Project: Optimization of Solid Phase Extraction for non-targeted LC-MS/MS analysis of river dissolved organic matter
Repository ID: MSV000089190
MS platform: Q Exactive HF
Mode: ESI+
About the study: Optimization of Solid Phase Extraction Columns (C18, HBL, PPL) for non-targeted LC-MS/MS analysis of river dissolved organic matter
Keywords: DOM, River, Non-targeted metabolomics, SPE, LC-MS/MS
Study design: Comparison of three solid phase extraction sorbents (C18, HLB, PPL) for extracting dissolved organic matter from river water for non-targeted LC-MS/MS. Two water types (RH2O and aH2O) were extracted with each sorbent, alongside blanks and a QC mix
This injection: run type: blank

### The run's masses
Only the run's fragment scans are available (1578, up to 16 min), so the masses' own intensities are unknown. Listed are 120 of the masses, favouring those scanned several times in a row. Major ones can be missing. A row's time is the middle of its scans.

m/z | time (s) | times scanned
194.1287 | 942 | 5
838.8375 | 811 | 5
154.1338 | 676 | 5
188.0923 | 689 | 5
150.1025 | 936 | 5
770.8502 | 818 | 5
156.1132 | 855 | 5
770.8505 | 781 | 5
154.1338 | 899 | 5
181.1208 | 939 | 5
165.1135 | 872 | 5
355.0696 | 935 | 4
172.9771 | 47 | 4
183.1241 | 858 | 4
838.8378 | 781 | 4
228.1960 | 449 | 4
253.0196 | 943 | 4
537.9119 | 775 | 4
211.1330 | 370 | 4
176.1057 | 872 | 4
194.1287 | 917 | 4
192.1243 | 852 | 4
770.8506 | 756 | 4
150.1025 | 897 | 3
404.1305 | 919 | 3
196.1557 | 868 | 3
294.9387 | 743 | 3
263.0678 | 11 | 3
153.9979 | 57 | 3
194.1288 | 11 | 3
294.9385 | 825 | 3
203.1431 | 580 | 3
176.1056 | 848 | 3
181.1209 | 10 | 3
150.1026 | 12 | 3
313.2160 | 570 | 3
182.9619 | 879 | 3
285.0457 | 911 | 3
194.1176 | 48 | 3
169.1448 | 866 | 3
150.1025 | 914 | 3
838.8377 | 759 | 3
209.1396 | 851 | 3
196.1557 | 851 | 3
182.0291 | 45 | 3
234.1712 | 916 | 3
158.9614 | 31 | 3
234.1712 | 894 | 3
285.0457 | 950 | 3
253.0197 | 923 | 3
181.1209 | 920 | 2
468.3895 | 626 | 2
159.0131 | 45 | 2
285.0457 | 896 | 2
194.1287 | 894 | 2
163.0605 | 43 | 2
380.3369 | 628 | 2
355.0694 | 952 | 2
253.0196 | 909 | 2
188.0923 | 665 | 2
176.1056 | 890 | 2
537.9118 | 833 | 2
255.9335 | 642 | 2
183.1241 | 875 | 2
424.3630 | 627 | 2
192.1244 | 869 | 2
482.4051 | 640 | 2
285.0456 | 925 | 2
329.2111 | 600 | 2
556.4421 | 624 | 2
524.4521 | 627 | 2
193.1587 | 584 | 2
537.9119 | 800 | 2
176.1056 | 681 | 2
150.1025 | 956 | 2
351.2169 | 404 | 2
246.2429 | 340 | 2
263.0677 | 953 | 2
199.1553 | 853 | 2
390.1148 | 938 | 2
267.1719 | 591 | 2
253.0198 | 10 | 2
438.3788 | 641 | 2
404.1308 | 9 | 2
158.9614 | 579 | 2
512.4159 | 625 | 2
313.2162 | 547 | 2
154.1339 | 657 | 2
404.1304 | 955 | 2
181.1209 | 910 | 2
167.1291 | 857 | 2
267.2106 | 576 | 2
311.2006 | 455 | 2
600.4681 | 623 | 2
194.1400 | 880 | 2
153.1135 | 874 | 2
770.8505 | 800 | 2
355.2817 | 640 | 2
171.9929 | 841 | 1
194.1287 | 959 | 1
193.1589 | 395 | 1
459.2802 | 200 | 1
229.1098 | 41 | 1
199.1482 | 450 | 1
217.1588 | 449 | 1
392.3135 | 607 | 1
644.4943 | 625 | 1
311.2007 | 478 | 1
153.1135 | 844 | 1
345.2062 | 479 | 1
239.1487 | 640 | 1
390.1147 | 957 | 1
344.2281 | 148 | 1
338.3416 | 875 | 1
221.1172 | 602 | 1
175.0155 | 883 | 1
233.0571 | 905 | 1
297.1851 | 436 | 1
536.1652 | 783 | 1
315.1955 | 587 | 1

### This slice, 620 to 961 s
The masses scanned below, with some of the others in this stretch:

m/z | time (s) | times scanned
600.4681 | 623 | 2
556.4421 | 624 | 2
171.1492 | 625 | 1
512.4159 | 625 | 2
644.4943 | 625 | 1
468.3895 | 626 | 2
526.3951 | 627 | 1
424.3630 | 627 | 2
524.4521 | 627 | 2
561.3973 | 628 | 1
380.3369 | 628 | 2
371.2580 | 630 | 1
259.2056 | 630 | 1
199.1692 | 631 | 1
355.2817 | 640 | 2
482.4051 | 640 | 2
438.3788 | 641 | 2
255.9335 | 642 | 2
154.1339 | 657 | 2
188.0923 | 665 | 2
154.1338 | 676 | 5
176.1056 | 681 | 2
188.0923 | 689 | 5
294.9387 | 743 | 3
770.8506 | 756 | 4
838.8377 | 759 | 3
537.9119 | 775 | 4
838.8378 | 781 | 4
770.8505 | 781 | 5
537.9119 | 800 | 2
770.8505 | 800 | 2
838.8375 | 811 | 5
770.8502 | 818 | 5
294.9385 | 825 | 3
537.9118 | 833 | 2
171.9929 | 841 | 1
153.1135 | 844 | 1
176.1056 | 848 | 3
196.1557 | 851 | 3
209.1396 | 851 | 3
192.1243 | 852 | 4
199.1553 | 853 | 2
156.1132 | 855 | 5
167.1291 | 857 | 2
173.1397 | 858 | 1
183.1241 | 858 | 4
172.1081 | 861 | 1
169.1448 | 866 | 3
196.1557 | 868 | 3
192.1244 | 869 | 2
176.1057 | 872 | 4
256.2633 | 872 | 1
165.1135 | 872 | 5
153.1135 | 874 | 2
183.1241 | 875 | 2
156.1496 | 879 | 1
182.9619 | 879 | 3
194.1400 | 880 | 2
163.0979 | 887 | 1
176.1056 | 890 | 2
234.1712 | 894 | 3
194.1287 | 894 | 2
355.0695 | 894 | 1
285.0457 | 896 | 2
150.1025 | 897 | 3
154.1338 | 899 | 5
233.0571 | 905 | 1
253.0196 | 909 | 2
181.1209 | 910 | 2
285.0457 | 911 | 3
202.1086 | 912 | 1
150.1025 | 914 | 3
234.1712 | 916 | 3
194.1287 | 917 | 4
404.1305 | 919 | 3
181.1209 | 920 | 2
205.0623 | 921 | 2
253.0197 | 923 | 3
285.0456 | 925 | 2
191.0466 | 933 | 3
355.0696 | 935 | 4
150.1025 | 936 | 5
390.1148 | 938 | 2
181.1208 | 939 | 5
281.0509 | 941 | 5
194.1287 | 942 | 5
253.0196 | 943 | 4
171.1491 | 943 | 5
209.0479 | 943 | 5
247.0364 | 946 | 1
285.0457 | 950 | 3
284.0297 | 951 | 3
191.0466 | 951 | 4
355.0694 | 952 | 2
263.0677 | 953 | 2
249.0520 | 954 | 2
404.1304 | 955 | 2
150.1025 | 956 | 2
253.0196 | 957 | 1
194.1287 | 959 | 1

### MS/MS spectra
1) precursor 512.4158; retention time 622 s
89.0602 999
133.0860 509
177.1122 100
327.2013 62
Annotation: C26H58NO8+; most likely C26H54O8 as [M+NH4]+. No structure assigned. Likely class: Organooxygen compounds.
Annotated peaks:
  327.2013 C14H31O8+
  177.1122 C8H17O4+
  133.0860 C6H13O3+
  89.0602 C4H9O2+

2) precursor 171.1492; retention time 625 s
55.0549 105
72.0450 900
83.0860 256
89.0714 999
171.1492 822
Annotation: C9H19N2O+; most likely C9H18N2O as [M+H]+. No structure assigned.
Annotated peaks:
  171.1492 C9H19N2O+ precursor
  89.0714 C3H9N2O+
  83.0860 C6H11+
  72.0450 C3H6NO+
  55.0549 C4H7+
Chance of each structure for C9H18N2O [M+H]+:
  3-Cyclohexyl-1,1-dimethylurea, CN(C)C(=O)NC1CCCCC1 24%
  other 76%

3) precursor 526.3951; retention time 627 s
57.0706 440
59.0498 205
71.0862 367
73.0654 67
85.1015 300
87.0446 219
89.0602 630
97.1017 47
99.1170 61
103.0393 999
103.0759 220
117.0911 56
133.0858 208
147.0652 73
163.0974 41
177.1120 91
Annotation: [M+NH4]+ of C26H52O9; a weak lead is CCCCCCCCCCCCOCCOCCOCCOCCOCCOCCOCC(=O)O or something close to it. Likely class: Carboxylic acids and derivatives.
Annotated peaks:
  177.1120 C8H17O4+
  163.0974 C7H15O4+
  147.0652 C6H11O4+
  133.0858 C6H13O3+
  117.0911 C6H13O2+
  103.0759 C5H11O2+
  103.0393 C4H7O3+
  99.1170 C7H15+
  97.1017 C7H13+
  89.0602 C4H9O2+
  87.0446 C4H7O2+
  85.1015 C6H13+
  73.0654 C4H9O+
  71.0862 C5H11+
  59.0498 C3H7O+
  57.0706 C4H9+

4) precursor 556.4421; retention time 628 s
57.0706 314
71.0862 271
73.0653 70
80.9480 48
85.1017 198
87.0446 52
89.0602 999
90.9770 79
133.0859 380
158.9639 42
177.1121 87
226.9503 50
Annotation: [M+NH4]+ of C28H58O9; probably Octaethylene glycol monododecyl ether, CCCCCCCCCCCCOCCOCCOCCOCCOCCOCCOCCOCCO or a near isomer. Likely class: Organooxygen compounds.
Annotated peaks:
  177.1121 C8H17O4+
  133.0859 C6H13O3+
  89.0602 C4H9O2+
  87.0446 C4H7O2+
  85.1017 C6H13+
  73.0653 C4H9O+
  71.0862 C5H11+
  57.0706 C4H9+

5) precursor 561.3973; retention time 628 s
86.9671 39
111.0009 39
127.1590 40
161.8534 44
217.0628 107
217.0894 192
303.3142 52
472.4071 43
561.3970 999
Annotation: Appears at about the same time as scan 4, and together they fit one molecule, C28H58O9, as [M+NH4]+ there and [M+Na]+ here. The ion is then C28H58NaO9+.

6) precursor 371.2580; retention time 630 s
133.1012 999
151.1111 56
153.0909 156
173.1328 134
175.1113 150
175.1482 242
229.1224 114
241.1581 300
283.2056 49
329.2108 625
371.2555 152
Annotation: Ion formula C24H35O3+; adduct and structure open.
Annotated peaks:
  371.2555 C24H35O3+ precursor
  329.2108 C21H29O3+
  283.2056 C20H27O+
  241.1581 C17H21O+
  229.1224 C15H17O2+
  175.1482 C13H19+
  175.1113 C12H15O+
  173.1328 C13H17+
  153.0909 C9H13O2+
  151.1111 C10H15O+
  133.1012 C10H13+

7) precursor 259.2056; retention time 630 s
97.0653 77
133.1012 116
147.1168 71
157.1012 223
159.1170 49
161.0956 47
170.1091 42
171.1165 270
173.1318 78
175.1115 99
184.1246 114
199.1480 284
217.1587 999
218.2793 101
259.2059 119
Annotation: Ion formula C18H27O+; adduct and structure open.
Annotated peaks:
  259.2059 C18H27O+ precursor
  217.1587 C15H21O+
  199.1480 C15H19+
  184.1246 C14H16+•
  175.1115 C12H15O+
  173.1318 C13H17+
  171.1165 C13H15+
  161.0956 C11H13O+
  159.1170 C12H15+
  157.1012 C12H13+
  147.1168 C11H15+
  133.1012 C10H13+
  97.0653 C6H9O+

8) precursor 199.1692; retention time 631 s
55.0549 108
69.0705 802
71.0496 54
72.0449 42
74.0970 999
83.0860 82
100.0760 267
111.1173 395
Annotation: C12H23O2+; most likely C12H22O2 as [M+H]+. No structure assigned.
Annotated peaks:
  111.1173 C8H15+
  83.0860 C6H11+
  71.0496 C4H7O+
  69.0705 C5H9+
  55.0549 C4H7+

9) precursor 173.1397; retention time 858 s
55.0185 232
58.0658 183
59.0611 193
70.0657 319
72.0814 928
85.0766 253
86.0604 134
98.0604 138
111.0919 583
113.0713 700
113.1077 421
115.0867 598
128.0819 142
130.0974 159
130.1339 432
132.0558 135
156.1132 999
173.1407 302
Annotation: Ion formula C7H17N4O+; adduct and structure open.
Annotated peaks:
  173.1407 C7H17N4O+ precursor
  156.1132 C7H14N3O+
  130.1339 C6H16N3+
  130.0974 C5H12N3O+
  128.0819 C5H10N3O+
  115.0867 C5H11N2O+
  113.1077 C6H13N2+
  113.0713 C5H9N2O+
  111.0919 C6H11N2+
  98.0604 C5H8NO+
  86.0604 C4H8NO+
  85.0766 C4H9N2+
  72.0814 C4H10N+
  70.0657 C4H8N+
  59.0611 C2H7N2+
  58.0658 C3H8N+
  55.0185 C3H3O+

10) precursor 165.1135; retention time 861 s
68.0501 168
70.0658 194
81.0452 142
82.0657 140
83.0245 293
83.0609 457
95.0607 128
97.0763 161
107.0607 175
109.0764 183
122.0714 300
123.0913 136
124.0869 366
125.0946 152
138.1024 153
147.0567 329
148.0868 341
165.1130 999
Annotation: Ion formula C8H13N4+; adduct and structure open.
Annotated peaks:
  165.1130 C8H13N4+ precursor
  148.0868 C8H10N3+
  138.1024 C7H12N3+
  124.0869 C6H10N3+
  123.0913 C7H11N2+
  122.0714 C6H8N3+
  109.0764 C6H9N2+
  107.0607 C6H7N2+
  97.0763 C5H9N2+
  95.0607 C5H7N2+
  83.0609 C4H7N2+
  82.0657 C5H8N+
  81.0452 C4H5N2+
  70.0658 C4H8N+
  68.0501 C4H6N+

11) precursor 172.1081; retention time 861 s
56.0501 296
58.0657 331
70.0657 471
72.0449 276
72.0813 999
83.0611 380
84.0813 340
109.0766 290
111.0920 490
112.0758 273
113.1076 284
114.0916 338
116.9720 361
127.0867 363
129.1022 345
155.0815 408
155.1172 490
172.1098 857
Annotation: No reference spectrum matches. No formula scored well. Losses from the precursor: NH3 to 155.0815, HNCO to 129.1022, CH3NO to 127.0867. By mass alone: 155.0815 C7H11N2O2+, 129.1022 C6H13N2O+, 127.0867 C6H11N2O+, 114.0916 C6H12NO+, 113.1076 C6H13N2+, 112.0758 C6H10NO+, 111.0920 C6H11N2+, 109.0766 C6H9N2+, 84.0813 C5H10N+, 83.0611 C4H7N2+, 72.0813 C4H10N+, 72.0449 C3H6NO+, 70.0657 C4H8N+, 58.0657 C3H8N+, 56.0501 C3H6N+. Possible markers: 84.0813 (lysine or pipecolate immonium), 70.0657 (proline immonium).

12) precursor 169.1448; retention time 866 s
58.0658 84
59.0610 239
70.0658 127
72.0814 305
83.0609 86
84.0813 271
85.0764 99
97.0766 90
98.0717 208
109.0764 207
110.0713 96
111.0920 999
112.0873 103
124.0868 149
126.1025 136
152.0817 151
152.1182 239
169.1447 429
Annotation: Ion formula C8H17N4+; adduct and structure open.
Annotated peaks:
  169.1447 C8H17N4+ precursor
  152.1182 C8H14N3+
  126.1025 C6H12N3+
  124.0868 C6H10N3+
  112.0873 C5H10N3+
  111.0920 C6H11N2+
  110.0713 C5H8N3+
  109.0764 C6H9N2+
  98.0717 C4H8N3+
  97.0766 C5H9N2+
  85.0764 C4H9N2+
  84.0813 C5H10N+
  83.0609 C4H7N2+
  72.0814 C4H10N+
  70.0658 C4H8N+
  59.0610 C2H7N2+
  58.0658 C3H8N+

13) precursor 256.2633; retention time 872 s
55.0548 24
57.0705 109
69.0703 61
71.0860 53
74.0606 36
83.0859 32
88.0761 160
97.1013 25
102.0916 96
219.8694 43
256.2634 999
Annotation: Level 2: Palmitamide | C16H33NO | [M+H]+ | CCCCCCCCCCCCCCCC(N)=O Branching and double-bond position are not determined by this spectrum. Compound class: Fatty Acyls.
Annotated peaks:
  256.2634 C16H34NO+ precursor
  102.0916 C5H12NO+
  97.1013 C7H13+
  88.0761 C4H10NO+
  83.0859 C6H11+
  74.0606 C3H8NO+
  71.0860 C5H11+
  69.0703 C5H9+
  57.0705 C4H9+
  55.0548 C4H7+

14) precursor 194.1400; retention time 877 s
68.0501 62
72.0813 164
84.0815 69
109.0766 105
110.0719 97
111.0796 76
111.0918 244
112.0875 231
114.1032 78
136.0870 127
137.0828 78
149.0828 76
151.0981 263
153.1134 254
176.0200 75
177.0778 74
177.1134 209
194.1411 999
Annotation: Ion formula C9H16N5+; adduct and structure open.
Annotated peaks:
  194.1411 C9H16N5+ precursor
  153.1134 C7H13N4+
  151.0981 C7H11N4+
  149.0828 C7H9N4+
  137.0828 C6H9N4+
  136.0870 C7H10N3+
  114.1032 C5H12N3+
  112.0875 C5H10N3+
  111.0918 C6H11N2+
  110.0719 C5H8N3+
  109.0766 C6H9N2+
  84.0815 C5H10N+
  72.0813 C4H10N+
  68.0501 C4H6N+

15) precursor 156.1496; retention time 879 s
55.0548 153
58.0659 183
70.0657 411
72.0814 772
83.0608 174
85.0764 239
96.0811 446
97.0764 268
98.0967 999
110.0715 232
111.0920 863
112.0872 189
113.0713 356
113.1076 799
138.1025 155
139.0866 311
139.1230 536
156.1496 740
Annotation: Tentative composition C8H18N3+.
Annotated peaks:
  156.1496 C8H18N3+ precursor
  139.1230 C8H15N2+
  113.1076 C6H13N2+
  112.0872 C5H10N3+
  111.0920 C6H11N2+
  98.0967 C6H12N+
  97.0764 C5H9N2+
  96.0811 C6H10N+
  85.0764 C4H9N2+
  83.0608 C4H7N2+
  72.0814 C4H10N+
  70.0657 C4H8N+
  58.0659 C3H8N+
  55.0548 C4H7+

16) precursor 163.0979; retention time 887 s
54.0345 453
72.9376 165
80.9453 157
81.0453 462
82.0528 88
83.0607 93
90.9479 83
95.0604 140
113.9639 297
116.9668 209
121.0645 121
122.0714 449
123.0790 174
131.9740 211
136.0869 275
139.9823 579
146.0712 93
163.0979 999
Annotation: Ion formula C8H11N4+; adduct and structure open. A better scan would help confirm this.
Annotated peaks:
  163.0979 C8H11N4+ precursor
  146.0712 C8H8N3+
  136.0869 C7H10N3+
  123.0790 C6H9N3+•
  122.0714 C6H8N3+
  121.0645 C6H7N3+•
  95.0604 C5H7N2+
  83.0607 C4H7N2+
  81.0453 C4H5N2+
  54.0345 C3H4N+

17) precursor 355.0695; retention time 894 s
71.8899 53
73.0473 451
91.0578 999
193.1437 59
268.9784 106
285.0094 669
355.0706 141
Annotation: Reads as siloxane background ion.

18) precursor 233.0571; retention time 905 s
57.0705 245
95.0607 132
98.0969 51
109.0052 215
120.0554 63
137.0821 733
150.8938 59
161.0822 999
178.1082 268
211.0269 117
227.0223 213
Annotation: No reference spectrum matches. No formula scored well. By mass alone: 120.0554 C6H6N3+, 95.0607 C5H7N2+, 57.0705 C4H9+.

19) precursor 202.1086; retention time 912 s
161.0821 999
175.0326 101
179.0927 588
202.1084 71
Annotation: Tentative composition C10H12N5+.
Annotated peaks:
  202.1084 C10H12N5+ precursor
  161.0821 C8H9N4+

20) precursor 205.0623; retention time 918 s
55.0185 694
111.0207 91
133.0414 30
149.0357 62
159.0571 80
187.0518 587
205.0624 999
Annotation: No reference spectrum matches. No formula scored well. Losses from the precursor: H2O to 187.0518, CH2O2 to 159.0571.

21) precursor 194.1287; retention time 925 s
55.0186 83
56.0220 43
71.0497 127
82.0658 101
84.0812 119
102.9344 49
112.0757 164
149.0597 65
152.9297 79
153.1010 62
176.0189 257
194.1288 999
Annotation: Ion formula C10H16N3O+; adduct and structure open. A better scan would help confirm this.
Annotated peaks:
  194.1288 C10H16N3O+ precursor
  112.0757 C6H10NO+
  84.0812 C5H10N+
  82.0658 C5H8N+
  71.0497 C4H7O+
  55.0186 C3H3O+
Chance of each structure for C10H15N3O [M+H]+:
  Sabcomeline, CON=C(C#N)C1CN2CCC1CC2 16%
  3-[2-cyanoethyl(4-oxobutyl)amino]propanenitrile, N#CCCN(CCC#N)CCCC=O 4%
  other 80%

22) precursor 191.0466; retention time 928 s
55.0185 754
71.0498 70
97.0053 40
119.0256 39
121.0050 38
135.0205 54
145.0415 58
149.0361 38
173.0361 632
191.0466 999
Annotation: Tentative composition C7H12O4P+.
Annotated peaks:
  191.0466 C7H12O4P+ precursor
  173.0361 C7H10O3P+
  149.0361 C5H10O3P+
  135.0205 C4H8O3P+
  121.0050 C3H6O3P+
  97.0053 CH6O3P+
  71.0498 C4H7O+
  55.0185 C3H3O+

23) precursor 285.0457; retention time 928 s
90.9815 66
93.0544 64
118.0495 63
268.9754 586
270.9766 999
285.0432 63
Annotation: Reads as inorganic or metal-containing ion.

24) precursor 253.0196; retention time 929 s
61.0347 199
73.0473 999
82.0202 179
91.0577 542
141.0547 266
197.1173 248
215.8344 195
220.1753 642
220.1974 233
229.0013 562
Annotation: Reads as iron adduct ion (FeC7H17O4S+). A better scan would help confirm this.

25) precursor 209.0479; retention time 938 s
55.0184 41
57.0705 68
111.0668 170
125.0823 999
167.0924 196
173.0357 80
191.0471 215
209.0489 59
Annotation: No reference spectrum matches. No formula scored well. By mass alone: 111.0668 C4H7N4+, 57.0705 C4H9+.

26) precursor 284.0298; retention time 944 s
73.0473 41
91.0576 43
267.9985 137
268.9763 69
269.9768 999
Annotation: Reads as inorganic or metal-containing ion.

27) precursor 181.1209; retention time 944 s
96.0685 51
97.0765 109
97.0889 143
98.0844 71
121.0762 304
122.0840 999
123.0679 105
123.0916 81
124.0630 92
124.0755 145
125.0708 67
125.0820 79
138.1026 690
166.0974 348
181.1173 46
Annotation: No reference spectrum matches. No formula scored well. By mass alone: 166.0974 C8H12N3O+, 138.1026 C7H12N3+, 125.0820 C5H9N4+, 125.0708 C6H9N2O+, 124.0755 C7H10NO+, 123.0916 C7H11N2+, 121.0762 C7H9N2+.

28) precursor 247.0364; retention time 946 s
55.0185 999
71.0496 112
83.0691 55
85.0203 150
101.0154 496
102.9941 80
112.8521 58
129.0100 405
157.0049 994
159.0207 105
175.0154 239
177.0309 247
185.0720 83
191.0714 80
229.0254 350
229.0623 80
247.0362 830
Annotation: Reads as calcium adduct ion (CaC7H13NO6+).

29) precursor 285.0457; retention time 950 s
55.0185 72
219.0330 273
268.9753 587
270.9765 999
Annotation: Reads as inorganic or metal-containing ion.

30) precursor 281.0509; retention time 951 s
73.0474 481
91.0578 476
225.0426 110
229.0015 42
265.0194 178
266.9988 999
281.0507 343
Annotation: Reads as siloxane background ion.

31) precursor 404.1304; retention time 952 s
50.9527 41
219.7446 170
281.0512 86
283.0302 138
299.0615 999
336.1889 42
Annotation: Reads as siloxane background ion.

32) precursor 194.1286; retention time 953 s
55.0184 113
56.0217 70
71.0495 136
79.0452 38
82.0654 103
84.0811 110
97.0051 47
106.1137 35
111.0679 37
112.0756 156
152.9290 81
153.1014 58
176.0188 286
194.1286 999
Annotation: Ion formula C10H16N3O+; adduct and structure open. A better scan would help confirm this.
Annotated peaks:
  194.1286 C10H16N3O+ precursor
  112.0756 C6H10NO+
  84.0811 C5H10N+
  82.0654 C5H8N+
  71.0495 C4H7O+
  55.0184 C3H3O+

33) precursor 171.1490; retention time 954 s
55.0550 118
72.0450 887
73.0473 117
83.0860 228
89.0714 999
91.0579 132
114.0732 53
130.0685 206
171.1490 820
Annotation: C9H19N2O+; most likely C9H18N2O as [M+H]+. No structure assigned.
Annotated peaks:
  171.1490 C9H19N2O+ precursor
  89.0714 C3H9N2O+
  83.0860 C6H11+
  72.0450 C3H6NO+
  55.0550 C4H7+
Chance of each structure for C9H18N2O [M+H]+:
  3-Cyclohexyl-1,1-dimethylurea, CN(C)C(=O)NC1CCCCC1 14%
  other 86%

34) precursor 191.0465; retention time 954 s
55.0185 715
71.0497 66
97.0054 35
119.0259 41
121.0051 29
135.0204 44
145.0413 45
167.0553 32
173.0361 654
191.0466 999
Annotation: Tentative composition C7H12O4P+.
Annotated peaks:
  191.0466 C7H12O4P+ precursor
  173.0361 C7H10O3P+
  135.0204 C4H8O3P+
  121.0051 C3H6O3P+
  97.0054 CH6O3P+
  71.0497 C4H7O+
  55.0185 C3H3O+

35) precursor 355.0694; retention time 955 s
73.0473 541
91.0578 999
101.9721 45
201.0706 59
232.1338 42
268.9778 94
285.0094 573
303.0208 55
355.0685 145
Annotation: Reads as siloxane background ion.

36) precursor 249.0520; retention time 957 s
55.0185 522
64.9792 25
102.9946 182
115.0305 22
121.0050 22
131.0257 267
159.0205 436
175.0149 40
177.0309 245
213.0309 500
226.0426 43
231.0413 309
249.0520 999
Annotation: Tentative composition C9H14O6P+.
Annotated peaks:
  249.0520 C9H14O6P+ precursor
  231.0413 C9H12O5P+
  213.0309 C9H10O4P+
  177.0309 C6H10O4P+
  175.0149 C6H8O4P+
  159.0205 C6H8O3P+
  121.0050 C3H6O3P+
  55.0185 C3H3O+

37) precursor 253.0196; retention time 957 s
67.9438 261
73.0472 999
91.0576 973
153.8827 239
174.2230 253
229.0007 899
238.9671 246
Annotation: Reads as iron adduct ion (FeC7H17O4S+). A better scan would help confirm this.

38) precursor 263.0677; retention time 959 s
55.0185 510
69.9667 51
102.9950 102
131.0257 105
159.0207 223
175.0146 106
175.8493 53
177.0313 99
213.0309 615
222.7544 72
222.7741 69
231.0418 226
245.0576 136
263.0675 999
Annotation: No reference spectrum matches. Ranked ion formulas (unconfirmed): C10H16O6P+, score 0.88. Top candidate: [M+H]+ of C10H15O6P. If C10H16O6P+: assigned product ions: 245.0576 C10H14O5P+, 231.0418 C9H12O5P+, 213.0309 C9H10O4P+, 177.0313 C6H10O4P+, 159.0207 C6H8O3P+, 55.0185 C3H3O+. Losses from the precursor: H2O to 245.0576, CH4O to 231.0418, C5H8O4 to 131.0257.

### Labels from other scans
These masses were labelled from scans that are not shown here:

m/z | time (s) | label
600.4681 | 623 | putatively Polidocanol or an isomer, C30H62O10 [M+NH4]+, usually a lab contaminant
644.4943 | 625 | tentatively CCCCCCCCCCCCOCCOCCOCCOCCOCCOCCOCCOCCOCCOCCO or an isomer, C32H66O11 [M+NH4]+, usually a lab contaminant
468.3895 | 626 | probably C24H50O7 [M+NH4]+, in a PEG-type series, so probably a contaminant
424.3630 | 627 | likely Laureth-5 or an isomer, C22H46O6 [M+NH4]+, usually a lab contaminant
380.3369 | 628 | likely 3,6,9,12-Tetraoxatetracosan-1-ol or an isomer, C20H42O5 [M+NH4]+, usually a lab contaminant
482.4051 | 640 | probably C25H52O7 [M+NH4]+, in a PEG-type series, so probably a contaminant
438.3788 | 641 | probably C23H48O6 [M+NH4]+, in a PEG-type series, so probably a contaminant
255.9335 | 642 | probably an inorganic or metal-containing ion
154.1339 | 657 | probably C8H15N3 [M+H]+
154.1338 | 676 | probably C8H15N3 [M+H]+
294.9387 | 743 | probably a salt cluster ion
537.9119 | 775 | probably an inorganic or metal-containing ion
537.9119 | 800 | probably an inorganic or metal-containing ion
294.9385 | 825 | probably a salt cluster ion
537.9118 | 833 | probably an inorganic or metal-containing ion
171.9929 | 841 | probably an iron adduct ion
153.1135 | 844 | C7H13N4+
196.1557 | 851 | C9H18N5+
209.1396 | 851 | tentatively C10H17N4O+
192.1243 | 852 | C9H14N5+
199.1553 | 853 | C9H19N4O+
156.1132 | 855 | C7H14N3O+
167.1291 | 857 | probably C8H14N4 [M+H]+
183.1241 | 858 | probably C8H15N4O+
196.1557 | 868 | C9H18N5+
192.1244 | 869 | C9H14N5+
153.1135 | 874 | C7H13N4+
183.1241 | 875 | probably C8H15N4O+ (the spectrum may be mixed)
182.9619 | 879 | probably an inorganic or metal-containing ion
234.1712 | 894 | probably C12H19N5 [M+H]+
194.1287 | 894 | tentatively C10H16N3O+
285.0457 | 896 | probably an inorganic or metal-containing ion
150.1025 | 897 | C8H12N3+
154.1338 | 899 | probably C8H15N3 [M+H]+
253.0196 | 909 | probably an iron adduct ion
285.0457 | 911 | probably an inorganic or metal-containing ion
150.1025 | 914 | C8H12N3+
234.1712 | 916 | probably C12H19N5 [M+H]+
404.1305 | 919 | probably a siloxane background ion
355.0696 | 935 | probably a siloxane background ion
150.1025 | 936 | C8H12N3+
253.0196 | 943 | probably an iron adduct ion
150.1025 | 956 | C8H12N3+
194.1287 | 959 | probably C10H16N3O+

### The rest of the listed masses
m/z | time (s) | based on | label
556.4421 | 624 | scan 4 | likely Octaethylene glycol monododecyl ether or an isomer, C28H58O9 [M+NH4]+, usually a lab contaminant
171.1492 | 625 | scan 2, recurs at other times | probably C9H18N2O [M+H]+ (perhaps background, or a peak's tail)
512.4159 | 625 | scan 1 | probably C26H54O8 [M+NH4]+, in a PEG-type series, so probably a contaminant
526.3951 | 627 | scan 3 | tentatively CCCCCCCCCCCCOCCOCCOCCOCCOCCOCCOCC(=O)O or an isomer, C26H52O9 [M+NH4]+, usually a lab contaminant
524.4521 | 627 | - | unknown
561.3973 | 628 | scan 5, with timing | probably [M+Na]+ of the molecule that gives 556.4421 (likely Octaethylene glycol monododecyl ether or an isomer), usually a lab contaminant
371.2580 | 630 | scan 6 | C24H35O3+
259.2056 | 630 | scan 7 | C18H27O+
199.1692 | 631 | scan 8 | probably C12H22O2 [M+H]+
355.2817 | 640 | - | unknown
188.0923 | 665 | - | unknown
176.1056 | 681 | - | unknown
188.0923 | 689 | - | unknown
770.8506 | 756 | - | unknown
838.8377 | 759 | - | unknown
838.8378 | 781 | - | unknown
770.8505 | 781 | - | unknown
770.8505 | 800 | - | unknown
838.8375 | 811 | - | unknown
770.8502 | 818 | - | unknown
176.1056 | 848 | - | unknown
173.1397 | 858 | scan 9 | C7H17N4O+
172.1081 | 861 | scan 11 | unknown
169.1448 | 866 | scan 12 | C8H17N4+
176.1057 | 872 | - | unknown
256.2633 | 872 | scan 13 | putatively Palmitamide or an isomer, C16H33NO [M+H]+, usually a lab contaminant
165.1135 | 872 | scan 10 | C8H13N4+
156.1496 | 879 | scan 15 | tentatively C8H18N3+
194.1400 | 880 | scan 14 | C9H16N5+
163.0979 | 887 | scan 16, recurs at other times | probably C8H11N4+ (perhaps background, or a peak's tail)
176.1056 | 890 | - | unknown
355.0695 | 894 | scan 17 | probably a siloxane background ion
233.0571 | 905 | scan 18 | unknown
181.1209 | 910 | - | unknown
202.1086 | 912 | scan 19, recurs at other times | tentatively C10H12N5+ (perhaps background, or a peak's tail)
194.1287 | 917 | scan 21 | probably C10H16N3O+
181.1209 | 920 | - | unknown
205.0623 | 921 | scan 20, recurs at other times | unknown (perhaps background, or a peak's tail)
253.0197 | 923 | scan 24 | probably an iron adduct ion
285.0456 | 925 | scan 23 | probably an inorganic or metal-containing ion
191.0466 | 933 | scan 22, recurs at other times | tentatively C7H12O4P+ (perhaps background, or a peak's tail)
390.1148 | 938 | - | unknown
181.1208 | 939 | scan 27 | unknown
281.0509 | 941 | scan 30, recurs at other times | probably a siloxane background ion (perhaps background, or a peak's tail)
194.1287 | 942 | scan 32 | probably C10H16N3O+
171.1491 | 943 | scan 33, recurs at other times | probably C9H18N2O [M+H]+ (perhaps background, or a peak's tail)
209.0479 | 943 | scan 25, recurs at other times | unknown (perhaps background, or a peak's tail)
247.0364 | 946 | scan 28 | probably a calcium adduct ion
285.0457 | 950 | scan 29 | probably an inorganic or metal-containing ion
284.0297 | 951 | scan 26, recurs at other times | probably an inorganic or metal-containing ion (perhaps background, or a peak's tail)
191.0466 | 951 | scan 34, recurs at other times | tentatively C7H12O4P+ (perhaps background, or a peak's tail)
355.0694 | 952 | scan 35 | probably a siloxane background ion
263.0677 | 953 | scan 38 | unknown
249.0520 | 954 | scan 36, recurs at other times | tentatively C9H14O6P+ (perhaps background, or a peak's tail)
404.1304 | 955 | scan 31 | probably a siloxane background ion
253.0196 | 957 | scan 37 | probably an iron adduct ion

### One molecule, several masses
- At 624 s, 2 masses probably come from one molecule, likely Octaethylene glycol monododecyl ether or an isomer (C28H58O9), usually a lab contaminant: 556.4421 [M+NH4]+ and 561.3973 [M+Na]+.